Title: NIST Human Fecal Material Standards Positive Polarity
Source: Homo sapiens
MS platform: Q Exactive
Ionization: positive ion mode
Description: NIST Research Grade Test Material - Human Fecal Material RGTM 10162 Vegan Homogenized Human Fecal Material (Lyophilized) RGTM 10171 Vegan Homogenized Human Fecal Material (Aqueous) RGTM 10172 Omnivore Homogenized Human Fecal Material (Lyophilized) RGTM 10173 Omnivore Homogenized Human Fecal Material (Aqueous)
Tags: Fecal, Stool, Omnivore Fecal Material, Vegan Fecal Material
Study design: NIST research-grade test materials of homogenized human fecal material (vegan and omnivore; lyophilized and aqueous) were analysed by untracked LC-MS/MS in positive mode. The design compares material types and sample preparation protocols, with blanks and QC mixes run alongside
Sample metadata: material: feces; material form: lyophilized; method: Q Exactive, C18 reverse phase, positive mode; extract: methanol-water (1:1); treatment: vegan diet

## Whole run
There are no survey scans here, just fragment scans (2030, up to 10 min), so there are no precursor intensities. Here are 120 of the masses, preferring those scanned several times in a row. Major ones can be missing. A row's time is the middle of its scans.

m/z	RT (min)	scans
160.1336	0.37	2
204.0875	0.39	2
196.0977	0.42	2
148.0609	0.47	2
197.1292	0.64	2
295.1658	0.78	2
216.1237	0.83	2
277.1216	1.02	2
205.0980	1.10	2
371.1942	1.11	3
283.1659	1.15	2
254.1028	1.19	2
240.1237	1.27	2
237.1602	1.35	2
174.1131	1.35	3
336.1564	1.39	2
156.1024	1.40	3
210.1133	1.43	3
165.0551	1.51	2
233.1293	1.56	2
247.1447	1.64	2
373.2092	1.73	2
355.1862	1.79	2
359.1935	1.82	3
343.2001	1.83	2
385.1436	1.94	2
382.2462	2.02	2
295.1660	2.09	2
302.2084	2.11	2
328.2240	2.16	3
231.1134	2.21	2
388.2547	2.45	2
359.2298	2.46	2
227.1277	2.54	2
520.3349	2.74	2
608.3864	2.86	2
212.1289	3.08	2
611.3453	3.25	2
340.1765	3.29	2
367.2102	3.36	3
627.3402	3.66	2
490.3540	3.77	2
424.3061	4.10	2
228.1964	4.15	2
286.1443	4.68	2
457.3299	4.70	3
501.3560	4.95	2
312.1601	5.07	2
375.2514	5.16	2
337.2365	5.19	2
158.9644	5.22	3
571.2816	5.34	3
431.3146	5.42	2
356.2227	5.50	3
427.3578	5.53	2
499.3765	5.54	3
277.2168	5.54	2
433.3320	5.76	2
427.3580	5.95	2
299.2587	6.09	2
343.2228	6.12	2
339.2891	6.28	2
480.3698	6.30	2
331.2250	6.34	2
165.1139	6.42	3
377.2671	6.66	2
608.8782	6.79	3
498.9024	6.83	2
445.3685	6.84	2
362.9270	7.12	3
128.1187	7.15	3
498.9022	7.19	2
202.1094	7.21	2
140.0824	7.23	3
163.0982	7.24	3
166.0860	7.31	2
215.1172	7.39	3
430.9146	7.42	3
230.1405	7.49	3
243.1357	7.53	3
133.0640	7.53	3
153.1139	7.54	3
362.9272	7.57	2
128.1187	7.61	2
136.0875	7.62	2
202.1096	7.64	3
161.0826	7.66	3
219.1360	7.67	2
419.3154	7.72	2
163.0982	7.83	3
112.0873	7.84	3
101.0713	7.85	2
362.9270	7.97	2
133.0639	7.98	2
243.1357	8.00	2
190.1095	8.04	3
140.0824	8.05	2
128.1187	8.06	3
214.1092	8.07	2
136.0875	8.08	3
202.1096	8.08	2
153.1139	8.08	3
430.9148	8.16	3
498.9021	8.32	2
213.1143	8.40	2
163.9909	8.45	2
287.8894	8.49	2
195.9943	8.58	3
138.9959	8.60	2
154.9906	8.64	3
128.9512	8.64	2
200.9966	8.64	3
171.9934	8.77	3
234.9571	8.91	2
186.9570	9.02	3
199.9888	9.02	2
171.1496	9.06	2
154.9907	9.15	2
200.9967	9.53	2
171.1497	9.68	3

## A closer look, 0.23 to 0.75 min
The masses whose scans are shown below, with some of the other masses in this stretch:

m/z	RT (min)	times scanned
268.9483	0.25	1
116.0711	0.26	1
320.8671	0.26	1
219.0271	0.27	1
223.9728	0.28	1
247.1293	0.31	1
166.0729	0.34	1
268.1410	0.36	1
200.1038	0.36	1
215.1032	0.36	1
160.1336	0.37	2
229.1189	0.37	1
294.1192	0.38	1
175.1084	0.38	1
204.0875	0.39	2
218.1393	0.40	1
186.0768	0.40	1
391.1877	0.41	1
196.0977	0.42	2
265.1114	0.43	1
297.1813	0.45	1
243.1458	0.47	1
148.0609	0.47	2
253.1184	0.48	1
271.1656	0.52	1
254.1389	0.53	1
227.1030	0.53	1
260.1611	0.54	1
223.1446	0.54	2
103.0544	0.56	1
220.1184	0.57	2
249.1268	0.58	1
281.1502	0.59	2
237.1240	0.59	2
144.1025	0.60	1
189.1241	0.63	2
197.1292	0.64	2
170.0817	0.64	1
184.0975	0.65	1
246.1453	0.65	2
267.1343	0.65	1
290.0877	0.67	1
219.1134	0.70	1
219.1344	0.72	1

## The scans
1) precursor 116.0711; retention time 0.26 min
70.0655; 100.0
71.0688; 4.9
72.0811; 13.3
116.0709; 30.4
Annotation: The ion is C5H10NO2+. Class: Carboxylic acids and derivatives. May be an in-source fragment.
Assigned peaks:
- 116.0709 C5H10NO2+ (precursor)
- 72.0811 C4H10N+
- 70.0655 C4H8N+

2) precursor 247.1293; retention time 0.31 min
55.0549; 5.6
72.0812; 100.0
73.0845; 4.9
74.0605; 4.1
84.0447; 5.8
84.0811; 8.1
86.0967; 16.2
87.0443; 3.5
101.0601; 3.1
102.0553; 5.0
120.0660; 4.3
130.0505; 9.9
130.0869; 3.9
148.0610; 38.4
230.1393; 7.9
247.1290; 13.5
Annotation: Ion C10H19N2O5+, likely [M+H]+ of C10H18N2O5; structure open. Class: Carboxylic acids and derivatives.
Assigned peaks:
- 247.1290 C10H19N2O5+ (precursor)
- 148.0610 C5H10NO4+
- 130.0505 C5H8NO3+
- 120.0660 C4H10NO3+
- 102.0553 C4H8NO2+
- 86.0967 C5H12N+
- 84.0811 C5H10N+
- 84.0447 C4H6NO+
- 74.0605 C3H8NO+
- 72.0812 C4H10N+
- 55.0549 C4H7+

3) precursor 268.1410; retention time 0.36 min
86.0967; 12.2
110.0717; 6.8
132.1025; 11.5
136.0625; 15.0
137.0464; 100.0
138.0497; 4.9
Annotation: Ion C11H18N5O3+, likely [M+H]+ of C11H17N5O3; structure open. Class: Carboxylic acids and derivatives.
Assigned peaks:
- 137.0464 C5H5N4O+
- 136.0625 C5H6N5+
- 132.1025 C6H14NO2+
- 110.0717 C5H8N3+
- 86.0967 C5H12N+

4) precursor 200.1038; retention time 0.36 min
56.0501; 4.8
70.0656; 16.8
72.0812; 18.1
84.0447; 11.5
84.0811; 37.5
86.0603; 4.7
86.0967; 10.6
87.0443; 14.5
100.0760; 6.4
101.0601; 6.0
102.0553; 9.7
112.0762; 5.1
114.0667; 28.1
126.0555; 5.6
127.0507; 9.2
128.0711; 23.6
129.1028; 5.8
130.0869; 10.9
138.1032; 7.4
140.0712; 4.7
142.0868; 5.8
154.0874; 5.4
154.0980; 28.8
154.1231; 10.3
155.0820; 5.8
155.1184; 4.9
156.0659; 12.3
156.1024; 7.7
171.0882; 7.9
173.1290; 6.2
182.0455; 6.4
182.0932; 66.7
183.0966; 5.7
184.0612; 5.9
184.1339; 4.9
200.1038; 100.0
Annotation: Ion C8H14N3O3+, likely [M+H]+ of C8H13N3O3; structure open.
Assigned peaks:
- 200.1038 C8H14N3O3+ (precursor)
- 182.0932 C8H12N3O2+
- 156.0659 C7H10NO3+
- 155.0820 C7H11N2O2+
- 154.0980 C7H12N3O+
- 142.0868 C7H12NO2+
- 140.0712 C7H10NO2+
- 138.1032 C7H12N3+
- 130.0869 C6H12NO2+
- 129.1028 C6H13N2O+
- 128.0711 C6H10NO2+
- 127.0507 C5H7N2O2+
- 126.0555 C6H8NO2+
- 114.0667 C4H8N3O+
- 112.0762 C6H10NO+
- 102.0553 C4H8NO2+
- 101.0601 C5H9O2+
- 100.0760 C5H10NO+
- 87.0443 C4H7O2+
- 86.0967 C5H12N+
- 86.0603 C4H8NO+
- 84.0811 C5H10N+
- 84.0447 C4H6NO+
- 72.0812 C4H10N+
- 70.0656 C4H8N+
- 56.0501 C3H6N+

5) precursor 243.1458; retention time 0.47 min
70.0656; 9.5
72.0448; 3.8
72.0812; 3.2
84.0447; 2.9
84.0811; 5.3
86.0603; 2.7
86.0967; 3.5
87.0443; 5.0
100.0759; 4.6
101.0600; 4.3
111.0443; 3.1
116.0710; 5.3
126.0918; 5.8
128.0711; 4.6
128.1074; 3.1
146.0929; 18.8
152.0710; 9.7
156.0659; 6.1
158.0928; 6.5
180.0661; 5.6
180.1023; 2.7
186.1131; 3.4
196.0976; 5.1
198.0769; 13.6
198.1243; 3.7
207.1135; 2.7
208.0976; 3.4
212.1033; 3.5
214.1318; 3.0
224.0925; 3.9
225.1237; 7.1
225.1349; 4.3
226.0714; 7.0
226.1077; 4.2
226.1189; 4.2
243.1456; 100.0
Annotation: Ion C10H19N4O3+, likely [M+H]+ of C10H18N4O3; structure open.
Assigned peaks:
- 243.1456 C10H19N4O3+ (precursor)
- 226.1189 C10H16N3O3+
- 225.1349 C10H17N4O2+
- 212.1033 C9H14N3O3+
- 198.1243 C9H16N3O2+
- 186.1131 C9H16NO3+
- 158.0928 C6H12N3O2+
- 156.0659 C7H10NO3+
- 152.0710 C8H10NO2+
- 146.0929 C5H12N3O2+
- 128.1074 C7H14NO+
- 128.0711 C6H10NO2+
- 126.0918 C7H12NO+
- 116.0710 C5H10NO2+
- 111.0443 C6H7O2+
- 101.0600 C5H9O2+
- 100.0759 C5H10NO+
- 87.0443 C4H7O2+
- 86.0967 C5H12N+
- 86.0603 C4H8NO+
- 84.0811 C5H10N+
- 84.0447 C4H6NO+
- 72.0812 C4H10N+
- 72.0448 C3H6NO+
- 70.0656 C4H8N+

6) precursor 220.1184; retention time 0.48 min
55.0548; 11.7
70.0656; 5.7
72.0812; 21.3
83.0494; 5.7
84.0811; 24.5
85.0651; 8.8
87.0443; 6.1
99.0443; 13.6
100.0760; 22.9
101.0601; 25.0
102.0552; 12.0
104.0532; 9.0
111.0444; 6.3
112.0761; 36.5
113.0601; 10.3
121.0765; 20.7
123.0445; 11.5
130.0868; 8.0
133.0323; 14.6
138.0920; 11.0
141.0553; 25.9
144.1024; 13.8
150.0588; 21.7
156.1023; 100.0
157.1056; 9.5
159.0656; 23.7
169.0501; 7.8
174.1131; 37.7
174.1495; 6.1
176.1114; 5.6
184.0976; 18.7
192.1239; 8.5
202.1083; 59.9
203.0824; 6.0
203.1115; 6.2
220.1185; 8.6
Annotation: Ion C9H18NO5+, likely [M+H]+ of C9H17NO5; structure open.
Assigned peaks:
- 220.1185 C9H18NO5+ (precursor)
- 202.1083 C9H16NO4+
- 192.1239 C8H18NO4+
- 184.0976 C9H14NO3+
- 174.1131 C8H16NO3+
- 159.0656 C7H11O4+
- 156.1023 C8H14NO2+
- 144.1024 C7H14NO2+
- 141.0553 C7H9O3+
- 138.0920 C8H12NO+
- 130.0868 C6H12NO2+
- 123.0445 C7H7O2+
- 113.0601 C6H9O2+
- 112.0761 C6H10NO+
- 111.0444 C6H7O2+
- 102.0552 C4H8NO2+
- 101.0601 C5H9O2+
- 100.0760 C5H10NO+
- 99.0443 C5H7O2+
- 87.0443 C4H7O2+
- 85.0651 C5H9O+
- 84.0811 C5H10N+
- 83.0494 C5H7O+
- 72.0812 C4H10N+
- 70.0656 C4H8N+
- 55.0548 C4H7+

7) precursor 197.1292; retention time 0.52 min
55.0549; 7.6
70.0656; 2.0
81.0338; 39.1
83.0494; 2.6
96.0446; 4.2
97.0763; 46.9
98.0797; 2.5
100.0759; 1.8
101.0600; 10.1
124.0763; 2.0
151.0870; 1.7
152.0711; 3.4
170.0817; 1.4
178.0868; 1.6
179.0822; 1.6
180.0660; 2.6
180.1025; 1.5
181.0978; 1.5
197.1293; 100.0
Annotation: Tentative composition C10H17N2O2+.
Assigned peaks:
- 197.1293 C10H17N2O2+ (precursor)
- 152.0711 C8H10NO2+
- 124.0763 C7H10NO+
- 101.0600 C5H9O2+
- 97.0763 C5H9N2+
- 96.0446 C5H6NO+
- 83.0494 C5H7O+
- 81.0338 C5H5O+
- 70.0656 C4H8N+
- 55.0549 C4H7+

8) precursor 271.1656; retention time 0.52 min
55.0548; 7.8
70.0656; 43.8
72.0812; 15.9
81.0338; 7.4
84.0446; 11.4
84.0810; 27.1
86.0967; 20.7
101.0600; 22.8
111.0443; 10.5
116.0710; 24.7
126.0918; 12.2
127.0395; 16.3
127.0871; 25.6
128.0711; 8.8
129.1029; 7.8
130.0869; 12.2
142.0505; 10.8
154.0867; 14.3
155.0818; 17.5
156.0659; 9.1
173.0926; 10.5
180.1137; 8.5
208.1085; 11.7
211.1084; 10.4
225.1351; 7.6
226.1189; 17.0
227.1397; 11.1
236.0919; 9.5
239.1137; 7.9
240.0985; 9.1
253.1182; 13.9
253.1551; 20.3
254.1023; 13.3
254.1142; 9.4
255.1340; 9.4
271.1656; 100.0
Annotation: Tentative composition C13H23N2O4+. This ion alone may not settle the call.
Assigned peaks:
- 271.1656 C13H23N2O4+ (precursor)
- 255.1340 C12H19N2O4+
- 253.1551 C13H21N2O3+
- 227.1397 C11H19N2O3+
- 211.1084 C10H15N2O3+
- 173.0926 C7H13N2O3+
- 156.0659 C7H10NO3+
- 155.0818 C7H11N2O2+
- 154.0867 C8H12NO2+
- 142.0505 C6H8NO3+
- 130.0869 C6H12NO2+
- 129.1029 C6H13N2O+
- 128.0711 C6H10NO2+
- 127.0871 C6H11N2O+
- 127.0395 C6H7O3+
- 126.0918 C7H12NO+
- 116.0710 C5H10NO2+
- 111.0443 C6H7O2+
- 101.0600 C5H9O2+
- 86.0967 C5H12N+
- 84.0810 C5H10N+
- 84.0446 C4H6NO+
- 81.0338 C5H5O+
- 72.0812 C4H10N+
- 70.0656 C4H8N+
- 55.0548 C4H7+

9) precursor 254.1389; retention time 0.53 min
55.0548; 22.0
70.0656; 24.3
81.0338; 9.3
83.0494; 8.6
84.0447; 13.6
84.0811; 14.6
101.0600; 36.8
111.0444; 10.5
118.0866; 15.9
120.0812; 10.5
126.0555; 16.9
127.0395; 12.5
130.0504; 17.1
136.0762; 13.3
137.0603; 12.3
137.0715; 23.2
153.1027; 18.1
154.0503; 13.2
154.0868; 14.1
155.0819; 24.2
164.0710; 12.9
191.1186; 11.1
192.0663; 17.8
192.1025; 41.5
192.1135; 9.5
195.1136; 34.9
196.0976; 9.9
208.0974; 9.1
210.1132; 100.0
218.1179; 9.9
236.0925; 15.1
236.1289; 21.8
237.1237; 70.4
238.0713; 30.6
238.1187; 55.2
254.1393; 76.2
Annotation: Mass differences fit H2O to 236.1289. By mass alone: 154.0868 C8H12NO2+, 154.0503 C7H8NO3+, 137.0603 C8H9O2+, 136.0762 C8H10NO+, 130.0504 C5H8NO3+, 127.0395 C6H7O3+, 126.0555 C6H8NO2+, 120.0812 C8H10N+, 118.0866 C5H12NO2+, 111.0444 C6H7O2+, 101.0600 C5H9O2+, 84.0811 C5H10N+, 84.0447 C4H6NO+, 83.0494 C5H7O+, 81.0338 C5H5O+, 70.0656 C4H8N+, 55.0548 C4H7+.

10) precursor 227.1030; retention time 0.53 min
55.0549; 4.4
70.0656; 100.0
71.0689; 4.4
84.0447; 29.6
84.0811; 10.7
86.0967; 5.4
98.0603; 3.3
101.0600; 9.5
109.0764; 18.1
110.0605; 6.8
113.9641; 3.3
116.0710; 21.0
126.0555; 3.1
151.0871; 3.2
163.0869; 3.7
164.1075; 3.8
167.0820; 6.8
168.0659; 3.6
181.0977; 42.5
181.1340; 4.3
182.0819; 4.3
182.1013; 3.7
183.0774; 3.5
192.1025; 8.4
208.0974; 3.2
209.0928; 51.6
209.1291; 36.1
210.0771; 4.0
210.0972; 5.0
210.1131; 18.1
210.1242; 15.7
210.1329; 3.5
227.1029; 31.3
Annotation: The ion is C10H15N2O4+. Class: Carboxylic acids and derivatives.
Assigned peaks:
- 227.1029 C10H15N2O4+ (precursor)
- 210.0771 C10H12NO4+
- 209.0928 C10H13N2O3+
- 182.0819 C9H12NO3+
- 181.0977 C9H13N2O2+
- 167.0820 C8H11N2O2+
- 116.0710 C5H10NO2+
- 110.0605 C6H8NO+
- 109.0764 C6H9N2+
- 101.0600 C5H9O2+
- 86.0967 C5H12N+
- 84.0811 C5H10N+
- 84.0447 C4H6NO+
- 70.0656 C4H8N+
- 55.0549 C4H7+

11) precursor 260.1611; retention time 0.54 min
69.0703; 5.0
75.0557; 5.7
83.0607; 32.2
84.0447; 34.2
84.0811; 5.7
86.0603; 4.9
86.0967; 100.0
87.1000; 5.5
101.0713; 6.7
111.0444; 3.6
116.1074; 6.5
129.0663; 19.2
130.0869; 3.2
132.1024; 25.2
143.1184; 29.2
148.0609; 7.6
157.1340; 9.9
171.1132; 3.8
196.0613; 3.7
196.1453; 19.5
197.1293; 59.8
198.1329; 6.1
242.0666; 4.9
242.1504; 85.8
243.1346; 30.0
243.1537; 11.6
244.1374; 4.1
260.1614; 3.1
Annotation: Ion C11H22N3O4+, likely [M+H]+ of C11H21N3O4; structure open. Class: Carboxylic acids and derivatives.
Structure candidates for C11H21N3O4 [M+H]+, most likely first:
- Gln-Ile, CCC(C)C(NC(=O)C(N)CCC(N)=O)C(=O)O 0.10
- Gln-Leu, CC(C)CC(NC(=O)C(N)CCC(N)=O)C(=O)O 0.06
- none of these 0.84
Assigned peaks:
- 260.1614 C11H22N3O4+ (precursor)
- 243.1346 C11H19N2O4+
- 242.1504 C11H20N3O3+
- 197.1293 C10H17N2O2+
- 196.1453 C10H18N3O+
- 157.1340 C8H17N2O+
- 148.0609 C5H10NO4+
- 143.1184 C7H15N2O+
- 132.1024 C6H14NO2+
- 129.0663 C5H9N2O2+
- 116.1074 C6H14NO+
- 101.0713 C4H9N2O+
- 86.0967 C5H12N+
- 86.0603 C4H8NO+
- 84.0811 C5H10N+
- 84.0447 C4H6NO+
- 83.0607 C4H7N2+
- 75.0557 C2H7N2O+
- 69.0703 C5H9+

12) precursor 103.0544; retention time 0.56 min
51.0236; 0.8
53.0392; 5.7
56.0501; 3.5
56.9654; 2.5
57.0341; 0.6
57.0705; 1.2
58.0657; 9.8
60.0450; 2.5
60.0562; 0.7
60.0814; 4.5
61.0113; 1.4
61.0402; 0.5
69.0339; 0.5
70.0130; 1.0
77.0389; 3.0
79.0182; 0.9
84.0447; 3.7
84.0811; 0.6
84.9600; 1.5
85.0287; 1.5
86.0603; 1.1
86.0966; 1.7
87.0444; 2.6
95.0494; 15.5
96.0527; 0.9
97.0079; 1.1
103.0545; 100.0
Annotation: By mass alone: 77.0389 C6H5+, 53.0392 C4H5+, 51.0236 C4H3+.

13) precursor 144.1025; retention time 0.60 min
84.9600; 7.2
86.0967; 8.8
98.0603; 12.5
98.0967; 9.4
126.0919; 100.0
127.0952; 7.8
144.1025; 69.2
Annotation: The ion is C7H14NO2+.
Assigned peaks:
- 144.1025 C7H14NO2+ (precursor)
- 126.0919 C7H12NO+
- 98.0967 C6H12N+
- 98.0603 C5H8NO+
- 86.0967 C5H12N+

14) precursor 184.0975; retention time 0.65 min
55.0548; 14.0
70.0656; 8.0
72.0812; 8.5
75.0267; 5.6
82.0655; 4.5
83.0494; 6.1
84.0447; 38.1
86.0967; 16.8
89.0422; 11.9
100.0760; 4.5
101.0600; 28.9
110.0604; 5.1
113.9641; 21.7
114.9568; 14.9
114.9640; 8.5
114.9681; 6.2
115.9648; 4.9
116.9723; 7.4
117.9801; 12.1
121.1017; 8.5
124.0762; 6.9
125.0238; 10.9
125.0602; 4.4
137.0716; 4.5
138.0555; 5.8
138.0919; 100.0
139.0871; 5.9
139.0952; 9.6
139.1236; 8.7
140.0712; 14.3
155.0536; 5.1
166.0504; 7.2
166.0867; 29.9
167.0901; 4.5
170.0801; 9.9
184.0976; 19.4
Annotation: Appears at about the same time as scan 6, and the two masses fit one molecule, C9H17NO5, as [M+H]+ there and [M+H-2H2O]+ here. That would make the ion C9H14NO3+.
Assigned peaks:
- 184.0976 C9H14NO3+ (precursor)
- 166.0867 C9H12NO2+
- 140.0712 C7H10NO2+
- 138.0919 C8H12NO+
- 138.0555 C7H8NO2+
- 125.0602 C7H9O2+
- 125.0238 C6H5O3+
- 124.0762 C7H10NO+
- 110.0604 C6H8NO+
- 101.0600 C5H9O2+
- 100.0760 C5H10NO+
- 86.0967 C5H12N+
- 84.0447 C4H6NO+
- 83.0494 C5H7O+
- 82.0655 C5H8N+
- 72.0812 C4H10N+
- 70.0656 C4H8N+
- 55.0548 C4H7+

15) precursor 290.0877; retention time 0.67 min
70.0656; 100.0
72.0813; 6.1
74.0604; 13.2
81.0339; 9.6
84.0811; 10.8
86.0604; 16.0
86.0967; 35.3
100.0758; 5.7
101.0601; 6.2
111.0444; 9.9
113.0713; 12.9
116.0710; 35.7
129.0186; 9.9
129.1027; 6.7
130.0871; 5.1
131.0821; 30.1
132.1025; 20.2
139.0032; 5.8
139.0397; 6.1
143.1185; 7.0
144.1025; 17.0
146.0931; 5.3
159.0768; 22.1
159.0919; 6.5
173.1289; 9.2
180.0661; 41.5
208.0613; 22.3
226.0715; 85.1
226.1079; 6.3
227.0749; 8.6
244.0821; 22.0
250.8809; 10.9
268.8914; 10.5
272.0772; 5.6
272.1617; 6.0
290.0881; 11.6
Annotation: Ion C11H16NO8+, likely [M+H]+ of C11H15NO8; structure open.
Assigned peaks:
- 290.0881 C11H16NO8+ (precursor)
- 272.0772 C11H14NO7+
- 244.0821 C10H14NO6+
- 226.0715 C10H12NO5+
- 208.0613 C10H10NO4+
- 180.0661 C9H10NO3+
- 144.1025 C7H14NO2+
- 139.0397 C7H7O3+
- 130.0871 C6H12NO2+
- 129.0186 C5H5O4+
- 116.0710 C5H10NO2+
- 111.0444 C6H7O2+
- 101.0601 C5H9O2+
- 100.0758 C5H10NO+
- 86.0967 C5H12N+
- 86.0604 C4H8NO+
- 84.0811 C5H10N+
- 81.0339 C5H5O+
- 74.0604 C3H8NO+
- 72.0813 C4H10N+
- 70.0656 C4H8N+

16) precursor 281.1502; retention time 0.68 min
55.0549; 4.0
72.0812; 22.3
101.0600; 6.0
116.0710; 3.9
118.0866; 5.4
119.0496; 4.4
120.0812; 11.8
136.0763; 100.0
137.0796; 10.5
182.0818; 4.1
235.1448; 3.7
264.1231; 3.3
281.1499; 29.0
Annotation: Formula C14H20N2O4, ion [M+H]+. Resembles Tyrosyl-Valine (CC(C)C(NC(=O)C(N)Cc1ccc(O)cc1)C(=O)O) but not peak for peak; possibly an isomer.
Assigned peaks:
- 281.1499 C14H21N2O4+ (precursor)
- 264.1231 C14H18NO4+
- 235.1448 C13H19N2O2+
- 182.0818 C9H12NO3+
- 136.0763 C8H10NO+
- 119.0496 C8H7O+
- 118.0866 C5H12NO2+
- 116.0710 C5H10NO2+
- 72.0812 C4H10N+

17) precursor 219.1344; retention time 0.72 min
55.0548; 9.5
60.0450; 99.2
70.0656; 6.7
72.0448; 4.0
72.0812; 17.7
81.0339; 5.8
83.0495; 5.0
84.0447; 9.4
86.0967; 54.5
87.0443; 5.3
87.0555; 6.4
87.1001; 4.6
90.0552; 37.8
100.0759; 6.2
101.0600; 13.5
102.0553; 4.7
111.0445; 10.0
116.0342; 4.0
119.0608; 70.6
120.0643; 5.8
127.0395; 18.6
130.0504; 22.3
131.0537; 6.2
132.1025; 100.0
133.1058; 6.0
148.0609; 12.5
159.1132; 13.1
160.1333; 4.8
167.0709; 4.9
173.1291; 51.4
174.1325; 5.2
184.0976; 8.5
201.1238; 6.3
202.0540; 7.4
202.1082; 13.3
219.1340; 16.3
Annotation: Ion C9H19N2O4+, likely [M+H]+ of C9H18N2O4; structure open. Class: Carboxylic acids and derivatives.
Structure candidates for C9H18N2O4 [M+H]+, most likely first:
- Ser-Ile, CCC(C)C(NC(=O)C(N)CO)C(=O)O 0.05
- Serylleucine, CC(C)CC(NC(=O)C(N)CO)C(=O)O 0.05
- none of these 0.90
Assigned peaks:
- 219.1340 C9H19N2O4+ (precursor)
- 202.1082 C9H16NO4+
- 201.1238 C9H17N2O3+
- 184.0976 C9H14NO3+
- 173.1291 C8H17N2O2+
- 160.1333 C8H18NO2+
- 159.1132 C7H15N2O2+
- 148.0609 C5H10NO4+
- 132.1025 C6H14NO2+
- 130.0504 C5H8NO3+
- 127.0395 C6H7O3+
- 119.0608 C7H7N2+
- 111.0445 C6H7O2+
- 102.0553 C4H8NO2+
- 101.0600 C5H9O2+
- 100.0759 C5H10NO+
- 90.0552 C3H8NO2+
- 87.0555 C3H7N2O+
- 87.0443 C4H7O2+
- 86.0967 C5H12N+
- 84.0447 C4H6NO+
- 83.0495 C5H7O+
- 81.0339 C5H5O+
- 72.0812 C4H10N+
- 72.0448 C3H6NO+
- 70.0656 C4H8N+
- 60.0450 C2H6NO+
- 55.0548 C4H7+

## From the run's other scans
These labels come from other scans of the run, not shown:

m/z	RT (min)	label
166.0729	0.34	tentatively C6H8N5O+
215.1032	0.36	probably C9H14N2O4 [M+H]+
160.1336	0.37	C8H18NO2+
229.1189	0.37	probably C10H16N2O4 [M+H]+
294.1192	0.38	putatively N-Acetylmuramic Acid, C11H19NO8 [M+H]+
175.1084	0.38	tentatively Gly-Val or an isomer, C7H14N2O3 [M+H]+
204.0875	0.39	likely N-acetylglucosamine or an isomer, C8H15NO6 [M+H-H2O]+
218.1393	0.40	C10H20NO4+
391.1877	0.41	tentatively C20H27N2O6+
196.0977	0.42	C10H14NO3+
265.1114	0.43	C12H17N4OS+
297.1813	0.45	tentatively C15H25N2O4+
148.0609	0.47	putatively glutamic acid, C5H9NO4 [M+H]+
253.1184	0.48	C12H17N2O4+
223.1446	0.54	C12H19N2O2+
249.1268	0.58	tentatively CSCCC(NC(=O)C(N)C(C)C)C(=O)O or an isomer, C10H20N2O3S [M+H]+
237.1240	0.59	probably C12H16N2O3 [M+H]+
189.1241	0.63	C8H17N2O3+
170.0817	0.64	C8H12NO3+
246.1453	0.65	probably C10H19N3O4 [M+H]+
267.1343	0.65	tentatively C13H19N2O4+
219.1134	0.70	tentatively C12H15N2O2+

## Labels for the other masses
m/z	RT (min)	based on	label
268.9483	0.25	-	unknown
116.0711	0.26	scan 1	C5H10NO2+
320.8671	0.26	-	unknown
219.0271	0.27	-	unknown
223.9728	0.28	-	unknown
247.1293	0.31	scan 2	probably C10H18N2O5 [M+H]+
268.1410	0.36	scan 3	probably C11H17N5O3 [M+H]+
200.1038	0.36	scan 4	probably C8H13N3O3 [M+H]+
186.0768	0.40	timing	probably [M+H-2H2O]+ of the molecule that gives 204.0875 (likely N-acetylglucosamine or an isomer)
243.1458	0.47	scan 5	probably C10H18N4O3 [M+H]+
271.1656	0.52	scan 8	tentatively C13H23N2O4+
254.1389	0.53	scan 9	unknown
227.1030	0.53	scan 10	C10H15N2O4+
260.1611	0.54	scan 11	probably C11H21N3O4 [M+H]+
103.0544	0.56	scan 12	unknown
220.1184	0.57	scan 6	probably C9H17NO5 [M+H]+
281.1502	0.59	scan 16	tentatively Tyrosyl-Valine or an isomer, C14H20N2O4 [M+H]+
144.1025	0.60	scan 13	C7H14NO2+
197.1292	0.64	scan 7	tentatively C10H17N2O2+
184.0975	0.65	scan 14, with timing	probably [M+H-2H2O]+ of the molecule that gives 220.1184 (C9H17NO5)
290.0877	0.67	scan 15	probably C11H15NO8 [M+H]+
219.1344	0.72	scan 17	probably C9H18N2O4 [M+H]+

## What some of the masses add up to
- At 0.39 min, 2 masses probably come from one molecule, likely N-acetylglucosamine or an isomer (C8H15NO6): 204.0875 [M+H-H2O]+ and 186.0768 [M+H-2H2O]+.
- At 0.57 min, 2 masses probably come from one molecule, C9H17NO5: 220.1184 [M+H]+ and 184.0975 [M+H-2H2O]+.